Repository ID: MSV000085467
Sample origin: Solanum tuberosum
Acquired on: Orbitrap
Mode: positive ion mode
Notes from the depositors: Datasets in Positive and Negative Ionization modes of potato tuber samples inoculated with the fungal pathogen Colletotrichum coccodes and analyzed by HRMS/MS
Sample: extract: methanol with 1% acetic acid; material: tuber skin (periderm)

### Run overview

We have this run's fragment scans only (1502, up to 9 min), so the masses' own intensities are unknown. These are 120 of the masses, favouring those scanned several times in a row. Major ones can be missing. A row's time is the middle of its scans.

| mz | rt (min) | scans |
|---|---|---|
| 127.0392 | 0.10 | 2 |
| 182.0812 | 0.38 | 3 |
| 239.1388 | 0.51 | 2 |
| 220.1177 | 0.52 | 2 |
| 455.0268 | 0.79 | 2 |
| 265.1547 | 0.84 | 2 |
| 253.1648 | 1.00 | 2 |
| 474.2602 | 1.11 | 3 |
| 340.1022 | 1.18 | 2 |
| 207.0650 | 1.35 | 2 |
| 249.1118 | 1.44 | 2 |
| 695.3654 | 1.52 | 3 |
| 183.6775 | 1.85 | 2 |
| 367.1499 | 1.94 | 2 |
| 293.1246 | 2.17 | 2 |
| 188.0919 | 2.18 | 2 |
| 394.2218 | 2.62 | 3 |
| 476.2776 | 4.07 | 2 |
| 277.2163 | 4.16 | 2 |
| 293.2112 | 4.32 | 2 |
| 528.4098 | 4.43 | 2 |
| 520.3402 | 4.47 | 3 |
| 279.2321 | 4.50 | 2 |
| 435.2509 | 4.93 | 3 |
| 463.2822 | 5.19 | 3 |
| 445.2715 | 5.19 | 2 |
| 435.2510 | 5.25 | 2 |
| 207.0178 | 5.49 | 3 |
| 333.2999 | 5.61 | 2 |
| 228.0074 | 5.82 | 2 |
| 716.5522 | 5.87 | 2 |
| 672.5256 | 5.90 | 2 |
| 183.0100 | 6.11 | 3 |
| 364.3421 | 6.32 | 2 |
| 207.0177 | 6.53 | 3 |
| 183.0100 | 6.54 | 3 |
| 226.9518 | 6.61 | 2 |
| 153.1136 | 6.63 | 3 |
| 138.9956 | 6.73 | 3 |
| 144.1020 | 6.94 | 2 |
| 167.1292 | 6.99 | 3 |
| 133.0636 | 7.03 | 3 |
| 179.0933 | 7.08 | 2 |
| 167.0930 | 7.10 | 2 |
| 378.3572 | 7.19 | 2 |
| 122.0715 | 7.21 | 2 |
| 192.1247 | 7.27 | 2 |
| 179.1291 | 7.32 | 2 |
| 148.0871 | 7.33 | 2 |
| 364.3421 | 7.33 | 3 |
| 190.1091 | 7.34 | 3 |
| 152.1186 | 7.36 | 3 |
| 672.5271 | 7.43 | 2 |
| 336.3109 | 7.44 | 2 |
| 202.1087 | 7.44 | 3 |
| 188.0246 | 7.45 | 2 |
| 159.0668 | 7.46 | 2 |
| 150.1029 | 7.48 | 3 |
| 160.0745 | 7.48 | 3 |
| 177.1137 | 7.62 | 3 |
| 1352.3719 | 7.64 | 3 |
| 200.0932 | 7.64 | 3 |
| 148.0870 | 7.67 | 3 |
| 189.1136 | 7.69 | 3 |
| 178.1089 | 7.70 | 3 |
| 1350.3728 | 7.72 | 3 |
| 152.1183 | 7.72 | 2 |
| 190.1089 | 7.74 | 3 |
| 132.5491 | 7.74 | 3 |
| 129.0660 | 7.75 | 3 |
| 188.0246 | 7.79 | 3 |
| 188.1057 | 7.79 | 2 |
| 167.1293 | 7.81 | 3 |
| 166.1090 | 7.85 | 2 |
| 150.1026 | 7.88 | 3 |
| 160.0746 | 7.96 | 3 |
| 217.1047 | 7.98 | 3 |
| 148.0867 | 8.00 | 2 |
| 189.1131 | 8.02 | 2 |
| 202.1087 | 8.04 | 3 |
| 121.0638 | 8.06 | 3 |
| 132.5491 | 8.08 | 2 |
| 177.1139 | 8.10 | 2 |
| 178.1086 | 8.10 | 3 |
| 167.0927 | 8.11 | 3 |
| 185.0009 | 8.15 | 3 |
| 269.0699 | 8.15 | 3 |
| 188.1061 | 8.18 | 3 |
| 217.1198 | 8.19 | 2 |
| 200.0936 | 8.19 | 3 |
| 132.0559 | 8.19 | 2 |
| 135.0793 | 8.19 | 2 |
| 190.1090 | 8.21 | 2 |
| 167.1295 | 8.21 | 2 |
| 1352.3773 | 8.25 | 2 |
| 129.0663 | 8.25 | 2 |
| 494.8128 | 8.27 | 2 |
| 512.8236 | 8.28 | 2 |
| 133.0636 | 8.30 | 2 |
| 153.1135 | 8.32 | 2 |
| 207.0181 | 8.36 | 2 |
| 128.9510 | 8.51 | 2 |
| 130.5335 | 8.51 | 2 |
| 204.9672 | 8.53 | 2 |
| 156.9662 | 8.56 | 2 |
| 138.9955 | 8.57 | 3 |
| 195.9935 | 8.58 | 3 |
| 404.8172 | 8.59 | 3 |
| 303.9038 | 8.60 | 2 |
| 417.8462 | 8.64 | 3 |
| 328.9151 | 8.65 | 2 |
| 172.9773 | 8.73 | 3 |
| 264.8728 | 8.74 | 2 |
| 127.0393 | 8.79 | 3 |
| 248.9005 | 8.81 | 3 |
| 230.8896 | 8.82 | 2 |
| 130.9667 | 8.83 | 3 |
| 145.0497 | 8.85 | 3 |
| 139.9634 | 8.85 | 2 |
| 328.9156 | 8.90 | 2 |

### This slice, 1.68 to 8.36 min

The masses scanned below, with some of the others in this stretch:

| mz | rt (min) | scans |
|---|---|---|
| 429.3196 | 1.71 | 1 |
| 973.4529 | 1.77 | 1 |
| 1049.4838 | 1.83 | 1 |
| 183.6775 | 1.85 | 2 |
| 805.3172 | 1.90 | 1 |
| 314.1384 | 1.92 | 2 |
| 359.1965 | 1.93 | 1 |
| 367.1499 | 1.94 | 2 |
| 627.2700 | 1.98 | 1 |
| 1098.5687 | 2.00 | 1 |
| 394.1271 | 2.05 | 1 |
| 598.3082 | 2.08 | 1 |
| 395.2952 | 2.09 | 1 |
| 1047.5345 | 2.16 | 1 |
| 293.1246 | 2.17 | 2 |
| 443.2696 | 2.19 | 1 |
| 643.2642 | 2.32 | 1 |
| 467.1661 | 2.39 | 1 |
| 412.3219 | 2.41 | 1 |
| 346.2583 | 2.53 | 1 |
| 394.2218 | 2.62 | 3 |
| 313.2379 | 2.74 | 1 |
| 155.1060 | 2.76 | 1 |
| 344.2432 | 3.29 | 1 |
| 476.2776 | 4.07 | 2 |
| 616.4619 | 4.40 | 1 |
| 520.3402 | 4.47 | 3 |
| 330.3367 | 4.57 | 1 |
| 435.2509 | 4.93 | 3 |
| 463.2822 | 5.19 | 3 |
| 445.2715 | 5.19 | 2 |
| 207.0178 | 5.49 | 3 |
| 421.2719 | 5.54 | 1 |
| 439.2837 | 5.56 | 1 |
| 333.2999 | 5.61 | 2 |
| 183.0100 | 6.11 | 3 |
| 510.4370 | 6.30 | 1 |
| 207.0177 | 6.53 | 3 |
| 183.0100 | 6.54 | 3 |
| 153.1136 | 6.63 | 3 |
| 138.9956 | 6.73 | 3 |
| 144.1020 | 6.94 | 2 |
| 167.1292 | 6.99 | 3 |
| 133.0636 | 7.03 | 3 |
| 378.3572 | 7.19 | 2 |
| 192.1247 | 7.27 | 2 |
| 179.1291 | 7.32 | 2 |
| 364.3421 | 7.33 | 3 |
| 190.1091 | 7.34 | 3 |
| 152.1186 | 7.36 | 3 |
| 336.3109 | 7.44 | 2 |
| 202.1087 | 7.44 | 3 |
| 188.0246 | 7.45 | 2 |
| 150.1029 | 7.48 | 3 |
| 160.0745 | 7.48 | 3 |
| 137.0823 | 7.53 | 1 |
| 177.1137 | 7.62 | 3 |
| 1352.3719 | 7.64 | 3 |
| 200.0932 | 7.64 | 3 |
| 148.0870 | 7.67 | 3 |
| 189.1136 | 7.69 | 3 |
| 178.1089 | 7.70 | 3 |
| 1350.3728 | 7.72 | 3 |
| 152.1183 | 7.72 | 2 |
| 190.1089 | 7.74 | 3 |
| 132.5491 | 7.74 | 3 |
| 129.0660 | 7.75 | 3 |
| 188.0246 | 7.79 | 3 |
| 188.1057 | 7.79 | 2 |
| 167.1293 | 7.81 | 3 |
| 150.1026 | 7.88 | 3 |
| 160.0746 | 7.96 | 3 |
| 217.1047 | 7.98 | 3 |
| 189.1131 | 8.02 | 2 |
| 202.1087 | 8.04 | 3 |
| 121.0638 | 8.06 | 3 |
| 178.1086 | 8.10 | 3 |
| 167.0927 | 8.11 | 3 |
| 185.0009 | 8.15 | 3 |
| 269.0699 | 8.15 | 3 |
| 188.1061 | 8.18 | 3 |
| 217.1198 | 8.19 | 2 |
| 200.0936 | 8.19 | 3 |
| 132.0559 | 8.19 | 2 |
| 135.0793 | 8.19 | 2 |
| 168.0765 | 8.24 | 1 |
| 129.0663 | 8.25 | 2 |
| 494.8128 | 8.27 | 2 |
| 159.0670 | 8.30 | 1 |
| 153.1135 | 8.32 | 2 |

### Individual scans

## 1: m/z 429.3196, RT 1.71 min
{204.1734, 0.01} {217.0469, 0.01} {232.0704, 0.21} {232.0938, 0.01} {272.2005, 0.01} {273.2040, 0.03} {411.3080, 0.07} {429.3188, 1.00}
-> Candidate ion formulas, none certain: C22H46NaO6+ 0.08.

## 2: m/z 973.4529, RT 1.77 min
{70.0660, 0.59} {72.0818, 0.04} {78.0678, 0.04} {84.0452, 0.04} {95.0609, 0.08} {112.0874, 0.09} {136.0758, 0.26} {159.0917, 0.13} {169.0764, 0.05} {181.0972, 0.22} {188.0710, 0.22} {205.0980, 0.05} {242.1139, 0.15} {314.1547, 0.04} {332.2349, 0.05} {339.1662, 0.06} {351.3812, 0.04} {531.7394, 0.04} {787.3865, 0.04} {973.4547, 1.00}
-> Low-mass fragments fit 159.0917 C10H11N2+, 136.0758 C8H10NO+, 112.0874 C5H10N3+, 95.0609 C5H7N2+. Possible markers: 159.0917 (tryptophan immonium), 136.0758 (tyrosine immonium).

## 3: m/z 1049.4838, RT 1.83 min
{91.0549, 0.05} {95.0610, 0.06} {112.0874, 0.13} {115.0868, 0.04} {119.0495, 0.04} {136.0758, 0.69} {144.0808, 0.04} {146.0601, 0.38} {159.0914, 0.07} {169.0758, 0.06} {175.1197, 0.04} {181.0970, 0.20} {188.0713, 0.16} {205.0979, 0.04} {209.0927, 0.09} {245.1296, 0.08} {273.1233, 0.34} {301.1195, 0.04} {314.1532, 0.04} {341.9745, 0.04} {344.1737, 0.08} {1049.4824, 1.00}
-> C52H65N12O12+; most likely C52H64N12O12 as [M+H]+. No structure assigned.
Fragment ions:
- 1049.4824 C52H65N12O12+ precursor
- 273.1233 C15H17N2O3+
- 245.1296 C14H17N2O2+
- 209.0927 C10H13N2O3+
- 205.0979 C11H13N2O2+
- 188.0713 C11H10NO2+
- 181.0970 C9H13N2O2+
- 175.1197 C6H15N4O2+
- 169.0758 C11H9N2+
- 159.0914 C10H11N2+
- 146.0601 C9H8NO+
- 144.0808 C10H10N+
- 136.0758 C8H10NO+
- 119.0495 C8H7O+
- 115.0868 C5H11N2O+
- 112.0874 C5H10N3+
- 95.0610 C5H7N2+
- 91.0549 C7H7+

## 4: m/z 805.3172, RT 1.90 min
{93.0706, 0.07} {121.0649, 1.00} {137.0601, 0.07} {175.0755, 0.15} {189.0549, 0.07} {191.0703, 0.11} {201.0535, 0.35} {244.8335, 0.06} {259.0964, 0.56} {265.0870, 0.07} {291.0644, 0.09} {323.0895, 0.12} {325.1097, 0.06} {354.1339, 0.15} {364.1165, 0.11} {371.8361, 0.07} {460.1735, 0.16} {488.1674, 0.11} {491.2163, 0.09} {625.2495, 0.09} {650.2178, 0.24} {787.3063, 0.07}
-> C42H49N2O14+; most likely C42H48N2O14 as [M+H]+. No structure assigned.
Fragment ions:
- 787.3063 C42H47N2O13+
- 625.2495 C30H41O14+
- 488.1674 C25H28O10+•
- 460.1735 C24H28O9+•
- 364.1165 C18H20O8+•
- 354.1339 C20H20NO5+
- 265.0870 C17H13O3+
- 259.0964 C15H15O4+
- 191.0703 C11H11O3+
- 189.0549 C11H9O3+
- 175.0755 C11H11O2+
- 137.0601 C8H9O2+
- 121.0649 C8H9O+
- 93.0706 C7H9+

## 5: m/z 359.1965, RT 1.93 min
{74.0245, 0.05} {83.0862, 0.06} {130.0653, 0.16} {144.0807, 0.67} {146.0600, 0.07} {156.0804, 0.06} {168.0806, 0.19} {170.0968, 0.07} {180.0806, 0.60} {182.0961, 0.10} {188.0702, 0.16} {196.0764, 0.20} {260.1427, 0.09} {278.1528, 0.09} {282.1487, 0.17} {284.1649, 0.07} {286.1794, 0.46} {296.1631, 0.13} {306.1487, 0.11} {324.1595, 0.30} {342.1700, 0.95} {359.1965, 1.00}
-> Ion formula C20H27N2O4+; adduct and structure open.
Fragment ions:
- 359.1965 C20H27N2O4+ precursor
- 342.1700 C20H24NO4+
- 324.1595 C20H22NO3+
- 306.1487 C20H20NO2+
- 284.1649 C18H22NO2+
- 282.1487 C18H20NO2+
- 196.0764 C13H10NO+
- 188.0702 C11H10NO2+
- 182.0961 C13H12N+
- 180.0806 C13H10N+
- 170.0968 C12H12N+
- 168.0806 C12H10N+
- 156.0804 C11H10N+
- 146.0600 C9H8NO+
- 144.0807 C10H10N+
- 130.0653 C9H8N+
- 83.0862 C6H11+
- 74.0245 C2H4NO2+

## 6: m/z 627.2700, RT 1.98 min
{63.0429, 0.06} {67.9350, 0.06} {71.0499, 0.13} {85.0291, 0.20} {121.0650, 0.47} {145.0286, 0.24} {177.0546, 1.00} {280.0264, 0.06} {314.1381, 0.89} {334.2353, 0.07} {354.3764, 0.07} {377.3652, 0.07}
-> Ion formula C36H39N2O8+; adduct and structure open. Likely class: Phenols.
Fragment ions:
- 177.0546 C10H9O3+
- 145.0286 C9H5O2+
- 121.0650 C8H9O+
- 85.0291 C4H5O2+
- 71.0499 C4H7O+

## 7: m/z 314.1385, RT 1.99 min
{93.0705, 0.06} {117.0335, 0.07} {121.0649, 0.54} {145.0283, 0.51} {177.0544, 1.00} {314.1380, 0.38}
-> Putatively feruloyltyramine (C18H19NO4, [M+H]+): COc1cc(C=CC(=O)NCCc2ccc(O)cc2)ccc1O. Belongs to Benzenoids > Phenols.
Fragment ions:
- 314.1380 C18H20NO4+ precursor
- 177.0544 C10H9O3+ feruloyl acylium
- 145.0283 C9H5O2+
- 121.0649 C8H9O+
- 117.0335 C8H5O+
- 93.0705 C7H9+

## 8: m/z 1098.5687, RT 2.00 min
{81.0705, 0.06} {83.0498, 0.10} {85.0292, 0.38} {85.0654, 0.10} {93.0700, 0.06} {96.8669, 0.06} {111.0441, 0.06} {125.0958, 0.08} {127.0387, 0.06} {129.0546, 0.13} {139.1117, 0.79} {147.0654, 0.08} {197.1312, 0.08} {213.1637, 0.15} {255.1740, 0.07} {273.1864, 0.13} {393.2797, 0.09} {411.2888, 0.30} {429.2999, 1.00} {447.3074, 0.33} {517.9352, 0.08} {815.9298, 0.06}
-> C51H88NO24+; most likely C51H84O24 as [M+NH4]+. No structure assigned. Likely class: Steroids and steroid derivatives.
Ranked candidates for C51H84O24 [M+NH4]+:
- CC(CCC(=O)C(C)C1C(=O)CC2C3CC(O)C4(O)CC(OC5OC(CO)C(OC6OC(C)C(O)C(O)C6O)C(O)C5OC5OC(C)C(O)C(O)C5O)CCC4(C)C3CCC21C)COC1OC(CO)C(O)C(O)C1O, p=0.39
- other, p=0.61
Fragment ions:
- 429.2999 C27H41O4+
- 411.2888 C27H39O3+
- 393.2797 C27H37O2+
- 273.1864 C18H25O2+
- 255.1740 C18H23O+
- 213.1637 C16H21+
- 147.0654 C6H11O4+
- 139.1117 C9H15O+
- 129.0546 C6H9O3+
- 127.0387 C6H7O3+
- 125.0958 C8H13O+
- 111.0441 C6H7O2+
- 93.0700 C7H9+
- 85.0654 C5H9O+
- 85.0292 C4H5O2+
- 83.0498 C5H7O+
- 81.0705 C6H9+

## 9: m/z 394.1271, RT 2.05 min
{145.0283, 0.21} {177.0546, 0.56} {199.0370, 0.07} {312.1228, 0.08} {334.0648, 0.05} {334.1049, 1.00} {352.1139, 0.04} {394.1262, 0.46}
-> C20H21NNaO6+; most likely C20H21NO6 as [M+Na]+. No structure assigned. Likely class: Cinnamic acids and derivatives.
Ranked candidates for C20H21NO6 [M+Na]+:
- COc1cc(C=CC(=O)NCC(OC(C)=O)c2ccc(O)cc2)ccc1O (in silico), p=0.21
- other, p=0.79
Fragment ions:
- 394.1262 C20H21NNaO6+ precursor
- 334.1049 C18H17NNaO4+
- 312.1228 C18H18NO4+
- 199.0370 C10H8NaO3+
- 177.0546 C10H9O3+
- 145.0283 C9H5O2+

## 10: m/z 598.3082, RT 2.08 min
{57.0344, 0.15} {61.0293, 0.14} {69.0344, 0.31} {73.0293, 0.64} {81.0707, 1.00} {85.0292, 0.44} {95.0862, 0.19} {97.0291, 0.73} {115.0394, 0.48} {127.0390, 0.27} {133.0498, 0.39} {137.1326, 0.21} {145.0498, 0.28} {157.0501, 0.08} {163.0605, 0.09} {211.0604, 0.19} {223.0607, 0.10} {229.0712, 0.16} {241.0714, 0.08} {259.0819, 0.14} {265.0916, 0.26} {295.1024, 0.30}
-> C26H48NO14+; most likely C26H44O14 as [M+NH4]+. No structure assigned.
Fragment ions:
- 295.1024 C11H19O9+
- 265.0916 C10H17O8+
- 259.0819 C11H15O7+
- 241.0714 C11H13O6+
- 229.0712 C10H13O6+
- 223.0607 C11H11O5+
- 211.0604 C10H11O5+
- 163.0605 C6H11O5+
- 157.0501 C7H9O4+
- 145.0498 C6H9O4+
- 137.1326 C10H17+
- 133.0498 C5H9O4+
- 127.0390 C6H7O3+
- 115.0394 C5H7O3+
- 97.0291 C5H5O2+
- 95.0862 C7H11+
- 85.0292 C4H5O2+
- 81.0707 C6H9+
- 73.0293 C3H5O2+
- 69.0344 C4H5O+
- 61.0293 C2H5O2+
- 57.0344 C3H5O+

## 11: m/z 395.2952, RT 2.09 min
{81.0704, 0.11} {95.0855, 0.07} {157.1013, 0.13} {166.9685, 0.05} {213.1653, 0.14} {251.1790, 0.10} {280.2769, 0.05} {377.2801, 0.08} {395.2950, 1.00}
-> Tentative composition C27H39O2+. A better scan would help confirm this.
Fragment ions:
- 395.2950 C27H39O2+ precursor
- 251.1790 C19H23+
- 157.1013 C12H13+
- 95.0855 C7H11+
- 81.0704 C6H9+

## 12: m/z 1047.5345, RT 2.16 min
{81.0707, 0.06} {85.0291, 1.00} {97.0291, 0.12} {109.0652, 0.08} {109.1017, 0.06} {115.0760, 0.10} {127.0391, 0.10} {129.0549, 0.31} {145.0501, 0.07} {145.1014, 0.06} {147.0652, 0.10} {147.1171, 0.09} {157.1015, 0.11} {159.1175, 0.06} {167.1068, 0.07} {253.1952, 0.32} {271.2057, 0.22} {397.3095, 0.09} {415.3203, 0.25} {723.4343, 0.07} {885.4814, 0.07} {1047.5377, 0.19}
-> Ion formula C51H83O22+; adduct and structure open.
Fragment ions:
- 1047.5377 C51H83O22+ precursor
- 723.4343 C39H63O12+
- 415.3203 C27H43O3+
- 397.3095 C27H41O2+
- 271.2057 C19H27O+
- 253.1952 C19H25+
- 167.1068 C10H15O2+
- 159.1175 C12H15+
- 157.1015 C12H13+
- 147.1171 C11H15+
- 147.0652 C6H11O4+
- 145.1014 C11H13+
- 145.0501 C6H9O4+
- 129.0549 C6H9O3+
- 127.0391 C6H7O3+
- 115.0760 C6H11O2+
- 109.1017 C8H13+
- 109.0652 C7H9O+
- 97.0291 C5H5O2+
- 85.0291 C4H5O2+
- 81.0707 C6H9+

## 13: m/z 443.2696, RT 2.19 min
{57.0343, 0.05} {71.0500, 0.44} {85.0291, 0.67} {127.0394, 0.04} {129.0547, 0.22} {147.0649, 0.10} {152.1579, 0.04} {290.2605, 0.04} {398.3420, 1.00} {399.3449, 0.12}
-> Low-mass fragments fit 129.0547 C6H9O3+, 85.0291 C4H5O2+.

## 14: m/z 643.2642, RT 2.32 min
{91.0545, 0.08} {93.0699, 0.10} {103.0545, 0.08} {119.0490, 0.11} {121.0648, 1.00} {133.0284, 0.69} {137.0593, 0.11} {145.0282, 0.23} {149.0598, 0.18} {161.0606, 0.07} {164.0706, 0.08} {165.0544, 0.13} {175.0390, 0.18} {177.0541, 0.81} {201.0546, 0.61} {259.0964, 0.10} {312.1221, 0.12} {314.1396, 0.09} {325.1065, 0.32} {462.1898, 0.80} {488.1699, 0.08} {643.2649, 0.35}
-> [M+H]+ of C36H38N2O9; best candidate, uncertain: Cannabisin E, COc1cc(C(O)C(Oc2ccc(C=CC(=O)NCCc3ccc(O)cc3)cc2OC)C(=O)NCCc2ccc(O)cc2)ccc1O.
Ranked candidates for C36H38N2O9 [M+H]+:
- Cannabisin E, COc1cc(C(O)C(Oc2ccc(C=CC(=O)NCCc3ccc(O)cc3)cc2OC)C(=O)NCCc2ccc(O)cc2)ccc1O, p=0.59
- COc1cc(C=CC(=O)NCCc2ccc(O)cc2)cc(OC(C(=O)NCCc2ccc(O)cc2)C(O)c2ccc(O)c(OC)c2)c1, p=0.11
- other, p=0.30
Fragment ions:
- 643.2649 C36H39N2O9+ precursor
- 488.1699 C28H26NO7+
- 462.1898 C24H30O9+•
- 325.1065 C19H17O5+
- 314.1396 C18H20NO4+
- 312.1221 C15H20O7+•
- 259.0964 C15H15O4+
- 201.0546 C12H9O3+
- 177.0541 C10H9O3+
- 175.0390 C10H7O3+
- 165.0544 C9H9O3+
- 164.0706 C9H10NO2+
- 161.0606 C10H9O2+
- 149.0598 C9H9O2+
- 145.0282 C9H5O2+
- 137.0593 C8H9O2+
- 133.0284 C8H5O2+
- 121.0648 C8H9O+
- 119.0490 C8H7O+
- 103.0545 C8H7+
- 93.0699 C7H9+
- 91.0545 C7H7+

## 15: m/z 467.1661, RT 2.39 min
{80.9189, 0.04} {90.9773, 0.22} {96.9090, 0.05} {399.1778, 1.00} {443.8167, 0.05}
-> Candidate ion formulas, none certain: C21H27N2O10+ 0.10.

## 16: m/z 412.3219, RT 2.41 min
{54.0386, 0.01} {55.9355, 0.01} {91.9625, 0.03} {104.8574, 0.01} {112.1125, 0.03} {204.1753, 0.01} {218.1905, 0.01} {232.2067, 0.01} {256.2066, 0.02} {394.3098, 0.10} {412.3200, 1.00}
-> Ion formula C27H42NO2+; adduct and structure open.
Fragment ions:
- 412.3200 C27H42NO2+ precursor
- 394.3098 C27H40NO+
- 256.2066 C18H26N+
- 232.2067 C16H26N+
- 218.1905 C15H24N+
- 204.1753 C14H22N+
- 112.1125 C7H14N+

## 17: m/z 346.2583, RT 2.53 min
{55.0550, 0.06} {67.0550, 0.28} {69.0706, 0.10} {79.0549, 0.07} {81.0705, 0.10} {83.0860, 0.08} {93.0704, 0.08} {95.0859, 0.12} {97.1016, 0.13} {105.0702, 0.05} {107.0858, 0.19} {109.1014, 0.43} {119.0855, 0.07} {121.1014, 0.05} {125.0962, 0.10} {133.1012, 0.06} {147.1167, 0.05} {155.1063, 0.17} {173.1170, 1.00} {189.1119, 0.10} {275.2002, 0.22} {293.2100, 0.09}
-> C18H36NO5+; most likely C18H32O5 as [M+NH4]+. No structure assigned.
Fragment ions:
- 275.2002 C18H27O2+
- 189.1119 C9H17O4+
- 173.1170 C9H17O3+
- 155.1063 C9H15O2+
- 147.1167 C11H15+
- 133.1012 C10H13+
- 125.0962 C8H13O+
- 121.1014 C9H13+
- 119.0855 C9H11+
- 109.1014 C8H13+
- 107.0858 C8H11+
- 105.0702 C8H9+
- 97.1016 C7H13+
- 95.0859 C7H11+
- 93.0704 C7H9+
- 83.0860 C6H11+
- 81.0705 C6H9+
- 79.0549 C6H7+
- 69.0706 C5H9+
- 67.0550 C5H7+
- 55.0550 C4H7+

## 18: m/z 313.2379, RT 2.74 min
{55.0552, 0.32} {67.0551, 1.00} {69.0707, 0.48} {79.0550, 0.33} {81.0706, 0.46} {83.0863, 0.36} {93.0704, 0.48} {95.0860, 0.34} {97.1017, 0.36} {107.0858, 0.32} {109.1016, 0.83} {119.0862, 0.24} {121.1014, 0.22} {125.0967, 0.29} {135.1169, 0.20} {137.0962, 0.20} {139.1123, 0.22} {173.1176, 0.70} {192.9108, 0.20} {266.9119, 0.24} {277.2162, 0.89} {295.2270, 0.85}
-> Ion formula C18H33O4+; adduct and structure open.
Fragment ions:
- 295.2270 C18H31O3+
- 277.2162 C18H29O2+
- 173.1176 C9H17O3+
- 139.1123 C9H15O+
- 137.0962 C9H13O+
- 135.1169 C10H15+
- 125.0967 C8H13O+
- 121.1014 C9H13+
- 119.0862 C9H11+
- 109.1016 C8H13+
- 107.0858 C8H11+
- 97.1017 C7H13+
- 95.0860 C7H11+
- 93.0704 C7H9+
- 83.0863 C6H11+
- 81.0706 C6H9+
- 79.0550 C6H7+
- 69.0707 C5H9+
- 67.0551 C5H7+
- 55.0552 C4H7+

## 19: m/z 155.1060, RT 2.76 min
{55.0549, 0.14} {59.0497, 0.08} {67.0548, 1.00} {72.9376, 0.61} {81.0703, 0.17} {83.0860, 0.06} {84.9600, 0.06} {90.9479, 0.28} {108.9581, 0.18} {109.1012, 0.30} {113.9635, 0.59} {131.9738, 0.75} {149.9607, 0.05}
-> C9H15O2+; most likely C9H14O2 as [M+H]+. No structure assigned. Some main peaks are unassigned, so the spectrum may be mixed.

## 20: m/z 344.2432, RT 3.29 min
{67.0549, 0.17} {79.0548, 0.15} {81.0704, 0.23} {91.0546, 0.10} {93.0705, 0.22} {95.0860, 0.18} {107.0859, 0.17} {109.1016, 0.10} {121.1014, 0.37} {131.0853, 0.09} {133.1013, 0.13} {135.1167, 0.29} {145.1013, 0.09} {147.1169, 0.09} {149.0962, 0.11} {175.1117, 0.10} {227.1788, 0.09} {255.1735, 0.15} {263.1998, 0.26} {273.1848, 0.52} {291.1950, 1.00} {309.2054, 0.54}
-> C18H34NO5+; most likely C18H30O5 as [M+NH4]+. No structure assigned.
Fragment ions:
- 291.1950 C18H27O3+
- 273.1848 C18H25O2+
- 175.1117 C12H15O+
- 149.0962 C10H13O+
- 147.1169 C11H15+
- 145.1013 C11H13+
- 135.1167 C10H15+
- 133.1013 C10H13+
- 131.0853 C10H11+
- 121.1014 C9H13+
- 109.1016 C8H13+
- 107.0859 C8H11+
- 95.0860 C7H11+
- 93.0705 C7H9+
- 91.0546 C7H7+
- 81.0704 C6H9+
- 79.0548 C6H7+
- 67.0549 C5H7+

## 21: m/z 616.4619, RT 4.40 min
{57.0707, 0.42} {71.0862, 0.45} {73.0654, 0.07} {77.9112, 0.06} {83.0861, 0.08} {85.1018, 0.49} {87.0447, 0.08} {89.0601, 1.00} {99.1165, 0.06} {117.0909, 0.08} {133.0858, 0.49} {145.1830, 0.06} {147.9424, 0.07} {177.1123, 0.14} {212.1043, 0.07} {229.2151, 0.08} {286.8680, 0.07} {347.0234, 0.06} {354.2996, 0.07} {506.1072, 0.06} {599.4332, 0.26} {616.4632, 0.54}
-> C30H66NO11+; most likely C30H62O11 as [M+NH4]+. No structure assigned.
Ranked candidates for C30H62O11 [M+NH4]+:
- CCCCCCCCCCOCCOCCOCCOCCOCCOCCOCCOCCOCCOCCO, p=0.46
- other, p=0.54
Fragment ions:
- 616.4632 C30H66NO11+ precursor
- 177.1123 C8H17O4+
- 133.0858 C6H13O3+
- 117.0909 C6H13O2+
- 99.1165 C7H15+
- 89.0601 C4H9O2+
- 87.0447 C4H7O2+
- 85.1018 C6H13+
- 83.0861 C6H11+
- 73.0654 C4H9O+
- 71.0862 C5H11+
- 57.0707 C4H9+

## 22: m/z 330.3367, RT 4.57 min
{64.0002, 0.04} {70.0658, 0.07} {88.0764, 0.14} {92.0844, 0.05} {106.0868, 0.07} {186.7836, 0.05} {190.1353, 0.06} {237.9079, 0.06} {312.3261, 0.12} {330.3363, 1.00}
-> Ion formula C20H44NO2+; adduct and structure open.
Ranked candidates for C20H43NO2 [M+H]+:
- 2-[hexadecyl(2-hydroxyethyl)amino]ethanol, CCCCCCCCCCCCCCCCN(CCO)CCO, p=0.17
- other, p=0.83
Fragment ions:
- 330.3363 C20H44NO2+ precursor
- 312.3261 C20H42NO+
- 106.0868 C4H12NO2+
- 88.0764 C4H10NO+
- 70.0658 C4H8N+

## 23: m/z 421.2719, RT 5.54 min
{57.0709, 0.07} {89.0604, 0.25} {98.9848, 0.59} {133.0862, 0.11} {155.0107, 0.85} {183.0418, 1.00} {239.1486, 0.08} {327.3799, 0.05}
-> Ion formula C21H42O6P+; adduct and structure open. This ion alone may not settle the call.
Fragment ions:
- 183.0418 C5H12O5P+
- 155.0107 C3H8O5P+
- 98.9848 H4O4P+
- 57.0709 C4H9+

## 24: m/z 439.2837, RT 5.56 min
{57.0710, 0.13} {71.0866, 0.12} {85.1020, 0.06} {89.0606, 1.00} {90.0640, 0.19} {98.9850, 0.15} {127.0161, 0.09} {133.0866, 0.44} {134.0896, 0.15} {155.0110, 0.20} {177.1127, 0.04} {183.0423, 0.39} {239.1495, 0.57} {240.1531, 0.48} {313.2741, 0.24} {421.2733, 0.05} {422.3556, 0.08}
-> Tentatively CCCCCCCCCCCCCCCC(=O)OCC(O)COP(=O)(O)OCC or a related isomer (C21H43O7P, [M+H]+). Likely class: Glycerophospholipids.
Ranked candidates for C21H43O7P [M+H]+:
- CCCCCCCCCCCCCCCC(=O)OCC(O)COP(=O)(O)OCC, p=0.40
- CCCCCCCCCCCCCCCC(=O)OCC(O)COP(=O)(OC)OC, p=0.08
- [2,3-dihydroxypropoxy(hydroxy)phosphoryl] octadecanoate, CCCCCCCCCCCCCCCCCC(=O)OP(=O)(O)OCC(O)CO, p=0.03
- other, p=0.49
Fragment ions:
- 421.2733 C21H42O6P+
- 313.2741 C19H37O3+
- 183.0423 C5H12O5P+
- 177.1127 C8H17O4+
- 155.0110 C3H8O5P+
- 133.0866 C6H13O3+
- 127.0161 C2H8O4P+
- 98.9850 H4O4P+
- 89.0606 C4H9O2+
- 85.1020 C6H13+
- 71.0866 C5H11+
- 57.0710 C4H9+

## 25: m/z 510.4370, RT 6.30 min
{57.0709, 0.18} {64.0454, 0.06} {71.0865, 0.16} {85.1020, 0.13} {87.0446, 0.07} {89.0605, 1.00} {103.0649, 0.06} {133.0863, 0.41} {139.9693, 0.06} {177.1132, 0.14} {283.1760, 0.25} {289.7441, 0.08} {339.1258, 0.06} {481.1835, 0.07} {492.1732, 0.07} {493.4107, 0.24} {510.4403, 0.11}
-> C27H60NO7+; most likely C27H56O7 as [M+NH4]+. No structure assigned. Likely class: Organooxygen compounds.
Ranked candidates for C27H56O7 [M+NH4]+:
- CCCCCCCCCCCCCCCOCCOCCOCCOCCOCCOCCO, p=0.50
- other, p=0.50
Fragment ions:
- 510.4403 C27H60NO7+ precursor
- 493.4107 C27H57O7+
- 283.1760 C12H27O7+
- 87.0446 C4H7O2+
- 85.1020 C6H13+
- 71.0865 C5H11+
- 57.0709 C4H9+

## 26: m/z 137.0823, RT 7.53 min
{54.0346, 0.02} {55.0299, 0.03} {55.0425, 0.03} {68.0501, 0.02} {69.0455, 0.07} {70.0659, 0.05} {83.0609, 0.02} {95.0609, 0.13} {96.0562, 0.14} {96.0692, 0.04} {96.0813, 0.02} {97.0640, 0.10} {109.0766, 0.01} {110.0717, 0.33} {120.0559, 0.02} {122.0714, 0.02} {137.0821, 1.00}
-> Ion formula C6H9N4+; adduct and structure open.
Fragment ions:
- 137.0821 C6H9N4+ precursor
- 120.0559 C6H6N3+
- 110.0717 C5H8N3+
- 96.0562 C4H6N3+
- 95.0609 C5H7N2+
- 83.0609 C4H7N2+
- 70.0659 C4H8N+
- 69.0455 C3H5N2+
- 68.0501 C4H6N+
- 55.0299 C2H3N2+
- 54.0346 C3H4N+

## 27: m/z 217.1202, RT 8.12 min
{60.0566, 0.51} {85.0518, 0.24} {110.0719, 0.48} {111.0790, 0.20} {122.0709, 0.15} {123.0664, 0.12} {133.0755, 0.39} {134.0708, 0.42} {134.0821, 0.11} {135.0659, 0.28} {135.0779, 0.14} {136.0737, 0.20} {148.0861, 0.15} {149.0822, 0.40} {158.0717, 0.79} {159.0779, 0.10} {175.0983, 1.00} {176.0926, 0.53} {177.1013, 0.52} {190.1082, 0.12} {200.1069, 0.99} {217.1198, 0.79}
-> Tentative composition C10H13N6+.
Fragment ions:
- 217.1198 C10H13N6+ precursor
- 190.1082 C9H12N5+
- 177.1013 C8H11N5+•
- 176.0926 C8H10N5+
- 175.0983 C9H11N4+
- 158.0717 C9H8N3+
- 149.0822 C7H9N4+
- 136.0737 C6H8N4+•
- 135.0659 C6H7N4+
- 134.0708 C7H8N3+
- 133.0755 C8H9N2+
- 123.0664 C5H7N4+
- 122.0709 C6H8N3+
- 110.0719 C5H8N3+

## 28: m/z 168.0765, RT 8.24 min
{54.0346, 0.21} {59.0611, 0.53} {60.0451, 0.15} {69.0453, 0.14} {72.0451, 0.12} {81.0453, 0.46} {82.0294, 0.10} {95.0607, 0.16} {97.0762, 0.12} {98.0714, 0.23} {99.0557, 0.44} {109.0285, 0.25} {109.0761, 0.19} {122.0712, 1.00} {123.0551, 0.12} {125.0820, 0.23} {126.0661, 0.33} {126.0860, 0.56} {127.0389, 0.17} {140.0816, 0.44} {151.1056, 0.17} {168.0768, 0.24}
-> Ion formula C7H10N3O2+; adduct and structure open.
Fragment ions:
- 168.0768 C7H10N3O2+ precursor
- 140.0816 C6H10N3O+
- 126.0661 C5H8N3O+
- 123.0551 C6H7N2O+
- 122.0712 C6H8N3+
- 109.0761 C6H9N2+
- 109.0285 C6H5O2+
- 99.0557 C4H7N2O+
- 98.0714 C4H8N3+
- 97.0762 C5H9N2+
- 95.0607 C5H7N2+
- 82.0294 C4H4NO+
- 81.0453 C4H5N2+
- 72.0451 C3H6NO+
- 69.0453 C3H5N2+
- 60.0451 C2H6NO+
- 59.0611 C2H7N2+
- 54.0346 C3H4N+

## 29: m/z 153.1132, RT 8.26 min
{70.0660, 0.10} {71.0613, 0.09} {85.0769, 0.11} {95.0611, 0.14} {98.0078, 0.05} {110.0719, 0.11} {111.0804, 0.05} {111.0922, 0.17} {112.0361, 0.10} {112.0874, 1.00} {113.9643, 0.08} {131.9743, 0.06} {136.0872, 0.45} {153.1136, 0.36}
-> Tentative composition C7H13N4+.
Fragment ions:
- 153.1136 C7H13N4+ precursor
- 136.0872 C7H10N3+
- 112.0874 C5H10N3+
- 111.0922 C6H11N2+
- 110.0719 C5H8N3+
- 95.0611 C5H7N2+
- 85.0769 C4H9N2+
- 71.0613 C3H7N2+
- 70.0660 C4H8N+

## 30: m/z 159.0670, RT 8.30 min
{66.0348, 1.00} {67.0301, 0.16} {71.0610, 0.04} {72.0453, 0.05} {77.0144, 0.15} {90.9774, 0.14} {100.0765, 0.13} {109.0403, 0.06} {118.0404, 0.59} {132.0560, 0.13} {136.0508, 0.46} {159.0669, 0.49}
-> Ion formula C8H7N4+; adduct and structure open. Possibly formed in the source.
Fragment ions:
- 159.0669 C8H7N4+ precursor
- 132.0560 C7H6N3+
- 118.0404 C6H4N3+
- 77.0144 C4HN2+
- 67.0301 C3H3N2+
- 66.0348 C4H4N+

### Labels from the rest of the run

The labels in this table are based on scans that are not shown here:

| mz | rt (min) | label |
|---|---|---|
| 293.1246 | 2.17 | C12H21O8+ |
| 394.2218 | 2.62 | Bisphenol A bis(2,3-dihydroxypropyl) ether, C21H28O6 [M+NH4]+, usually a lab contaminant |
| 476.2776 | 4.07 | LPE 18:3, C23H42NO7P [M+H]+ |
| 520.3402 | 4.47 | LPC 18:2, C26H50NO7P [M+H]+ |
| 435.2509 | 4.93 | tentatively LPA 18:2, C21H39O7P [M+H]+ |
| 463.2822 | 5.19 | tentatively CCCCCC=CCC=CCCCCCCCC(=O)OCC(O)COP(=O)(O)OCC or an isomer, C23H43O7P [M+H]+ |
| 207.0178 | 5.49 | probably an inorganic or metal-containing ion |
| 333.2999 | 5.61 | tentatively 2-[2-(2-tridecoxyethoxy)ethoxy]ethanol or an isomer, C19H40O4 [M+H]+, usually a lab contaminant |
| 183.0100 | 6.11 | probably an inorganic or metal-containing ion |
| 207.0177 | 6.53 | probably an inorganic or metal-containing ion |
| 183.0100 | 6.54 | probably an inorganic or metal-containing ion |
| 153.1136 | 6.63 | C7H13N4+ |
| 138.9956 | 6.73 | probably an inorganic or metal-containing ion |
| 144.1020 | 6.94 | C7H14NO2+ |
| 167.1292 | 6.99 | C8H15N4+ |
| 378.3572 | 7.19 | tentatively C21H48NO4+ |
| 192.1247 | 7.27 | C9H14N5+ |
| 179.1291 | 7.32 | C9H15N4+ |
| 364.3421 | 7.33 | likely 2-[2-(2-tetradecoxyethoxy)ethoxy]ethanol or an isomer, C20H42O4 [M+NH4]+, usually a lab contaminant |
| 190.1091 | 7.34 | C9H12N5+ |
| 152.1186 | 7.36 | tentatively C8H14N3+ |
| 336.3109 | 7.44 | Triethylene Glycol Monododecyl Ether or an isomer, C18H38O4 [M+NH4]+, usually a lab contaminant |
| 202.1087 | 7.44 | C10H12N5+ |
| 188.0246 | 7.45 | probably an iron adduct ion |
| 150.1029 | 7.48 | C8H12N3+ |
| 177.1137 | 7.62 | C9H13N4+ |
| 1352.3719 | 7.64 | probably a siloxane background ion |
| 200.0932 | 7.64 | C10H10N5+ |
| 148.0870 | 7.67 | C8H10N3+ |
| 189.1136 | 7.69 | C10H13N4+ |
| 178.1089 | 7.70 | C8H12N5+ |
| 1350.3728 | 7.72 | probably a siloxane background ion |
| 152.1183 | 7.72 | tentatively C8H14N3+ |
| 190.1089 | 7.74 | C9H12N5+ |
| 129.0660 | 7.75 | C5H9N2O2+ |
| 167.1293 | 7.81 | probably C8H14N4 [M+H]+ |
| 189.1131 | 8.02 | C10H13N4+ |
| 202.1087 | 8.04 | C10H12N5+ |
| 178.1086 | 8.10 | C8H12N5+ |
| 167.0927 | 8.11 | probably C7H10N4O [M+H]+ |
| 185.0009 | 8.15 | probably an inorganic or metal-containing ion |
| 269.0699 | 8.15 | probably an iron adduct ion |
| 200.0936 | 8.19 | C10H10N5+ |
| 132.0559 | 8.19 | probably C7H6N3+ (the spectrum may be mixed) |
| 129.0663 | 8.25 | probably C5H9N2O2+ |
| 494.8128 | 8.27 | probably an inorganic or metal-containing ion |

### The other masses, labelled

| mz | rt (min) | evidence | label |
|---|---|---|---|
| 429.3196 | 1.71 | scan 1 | unknown |
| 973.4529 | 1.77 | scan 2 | unknown |
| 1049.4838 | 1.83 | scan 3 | probably C52H64N12O12 [M+H]+ |
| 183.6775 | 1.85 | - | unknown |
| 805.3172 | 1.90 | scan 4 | probably C42H48N2O14 [M+H]+ |
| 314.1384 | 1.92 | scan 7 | putatively feruloyltyramine, C18H19NO4 [M+H]+ |
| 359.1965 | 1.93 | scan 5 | C20H27N2O4+ |
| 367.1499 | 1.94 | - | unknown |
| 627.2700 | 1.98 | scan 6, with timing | probably [2M+H]+ of the molecule that gives 314.1384 (putatively feruloyltyramine) |
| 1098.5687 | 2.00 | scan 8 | probably C51H84O24 [M+NH4]+ |
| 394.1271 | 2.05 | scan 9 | probably C20H21NO6 [M+Na]+ |
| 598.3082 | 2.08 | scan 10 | probably C26H44O14 [M+NH4]+ |
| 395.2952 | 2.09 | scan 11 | tentatively C27H39O2+ |
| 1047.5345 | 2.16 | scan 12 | C51H83O22+ |
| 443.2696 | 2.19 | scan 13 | unknown |
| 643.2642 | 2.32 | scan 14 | tentatively Cannabisin E, C36H38N2O9 [M+H]+ |
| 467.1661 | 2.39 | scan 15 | unknown |
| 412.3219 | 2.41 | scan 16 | C27H42NO2+ |
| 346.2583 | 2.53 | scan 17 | probably C18H32O5 [M+NH4]+ |
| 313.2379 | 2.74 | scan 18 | C18H33O4+ |
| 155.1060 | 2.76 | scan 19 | probably C9H14O2 [M+H]+ (the spectrum may be mixed) |
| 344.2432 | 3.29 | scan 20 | probably C18H30O5 [M+NH4]+ |
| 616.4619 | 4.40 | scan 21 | probably C30H62O11 [M+NH4]+ |
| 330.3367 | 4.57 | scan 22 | C20H44NO2+ |
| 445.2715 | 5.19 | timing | probably [M+H-H2O]+ of the molecule that gives 463.2822 (tentatively CCCCCC=CCC=CCCCCCCCC(=O)OCC(O)COP(=O)(O)OCC or an isomer) |
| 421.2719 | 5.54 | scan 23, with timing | probably [M+H-H2O]+ of the molecule that gives 439.2837 (tentatively CCCCCCCCCCCCCCCC(=O)OCC(O)COP(=O)(O)OCC or an isomer) |
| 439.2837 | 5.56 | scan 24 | tentatively CCCCCCCCCCCCCCCC(=O)OCC(O)COP(=O)(O)OCC or an isomer, C21H43O7P [M+H]+ |
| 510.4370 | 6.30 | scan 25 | probably C27H56O7 [M+NH4]+, in a PEG-type series, so probably a contaminant |
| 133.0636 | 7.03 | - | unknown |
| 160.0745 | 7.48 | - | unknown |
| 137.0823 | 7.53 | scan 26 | C6H9N4+ |
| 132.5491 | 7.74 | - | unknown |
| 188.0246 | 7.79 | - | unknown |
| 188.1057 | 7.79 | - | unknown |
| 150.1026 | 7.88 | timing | probably [M+H-NH3]+ of the molecule that gives 167.1293 (C8H14N4) |
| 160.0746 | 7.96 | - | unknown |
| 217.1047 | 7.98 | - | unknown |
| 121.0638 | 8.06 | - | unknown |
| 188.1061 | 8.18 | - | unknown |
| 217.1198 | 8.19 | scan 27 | tentatively C10H13N6+ |
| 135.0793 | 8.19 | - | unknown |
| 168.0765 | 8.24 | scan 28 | C7H10N3O2+ |
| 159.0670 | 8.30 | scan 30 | probably C8H7N4+ |
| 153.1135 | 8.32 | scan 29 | tentatively C7H13N4+ |

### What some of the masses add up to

- At 1.92 min, 2 masses probably come from one molecule, putatively feruloyltyramine (C18H19NO4): 314.1384 [M+H]+ and 627.2700 [2M+H]+.
- At 5.19 min, 2 masses probably come from one molecule, tentatively CCCCCC=CCC=CCCCCCCCC(=O)OCC(O)COP(=O)(O)OCC or an isomer (C23H43O7P): 463.2822 [M+H]+ and 445.2715 [M+H-H2O]+.
- At 5.56 min, 2 masses probably come from one molecule, tentatively CCCCCCCCCCCCCCCC(=O)OCC(O)COP(=O)(O)OCC or an isomer (C21H43O7P): 439.2837 [M+H]+ and 421.2719 [M+H-H2O]+.
- At 7.81 min, 2 masses probably come from one molecule, C8H14N4: 167.1293 [M+H]+ and 150.1026 [M+H-NH3]+.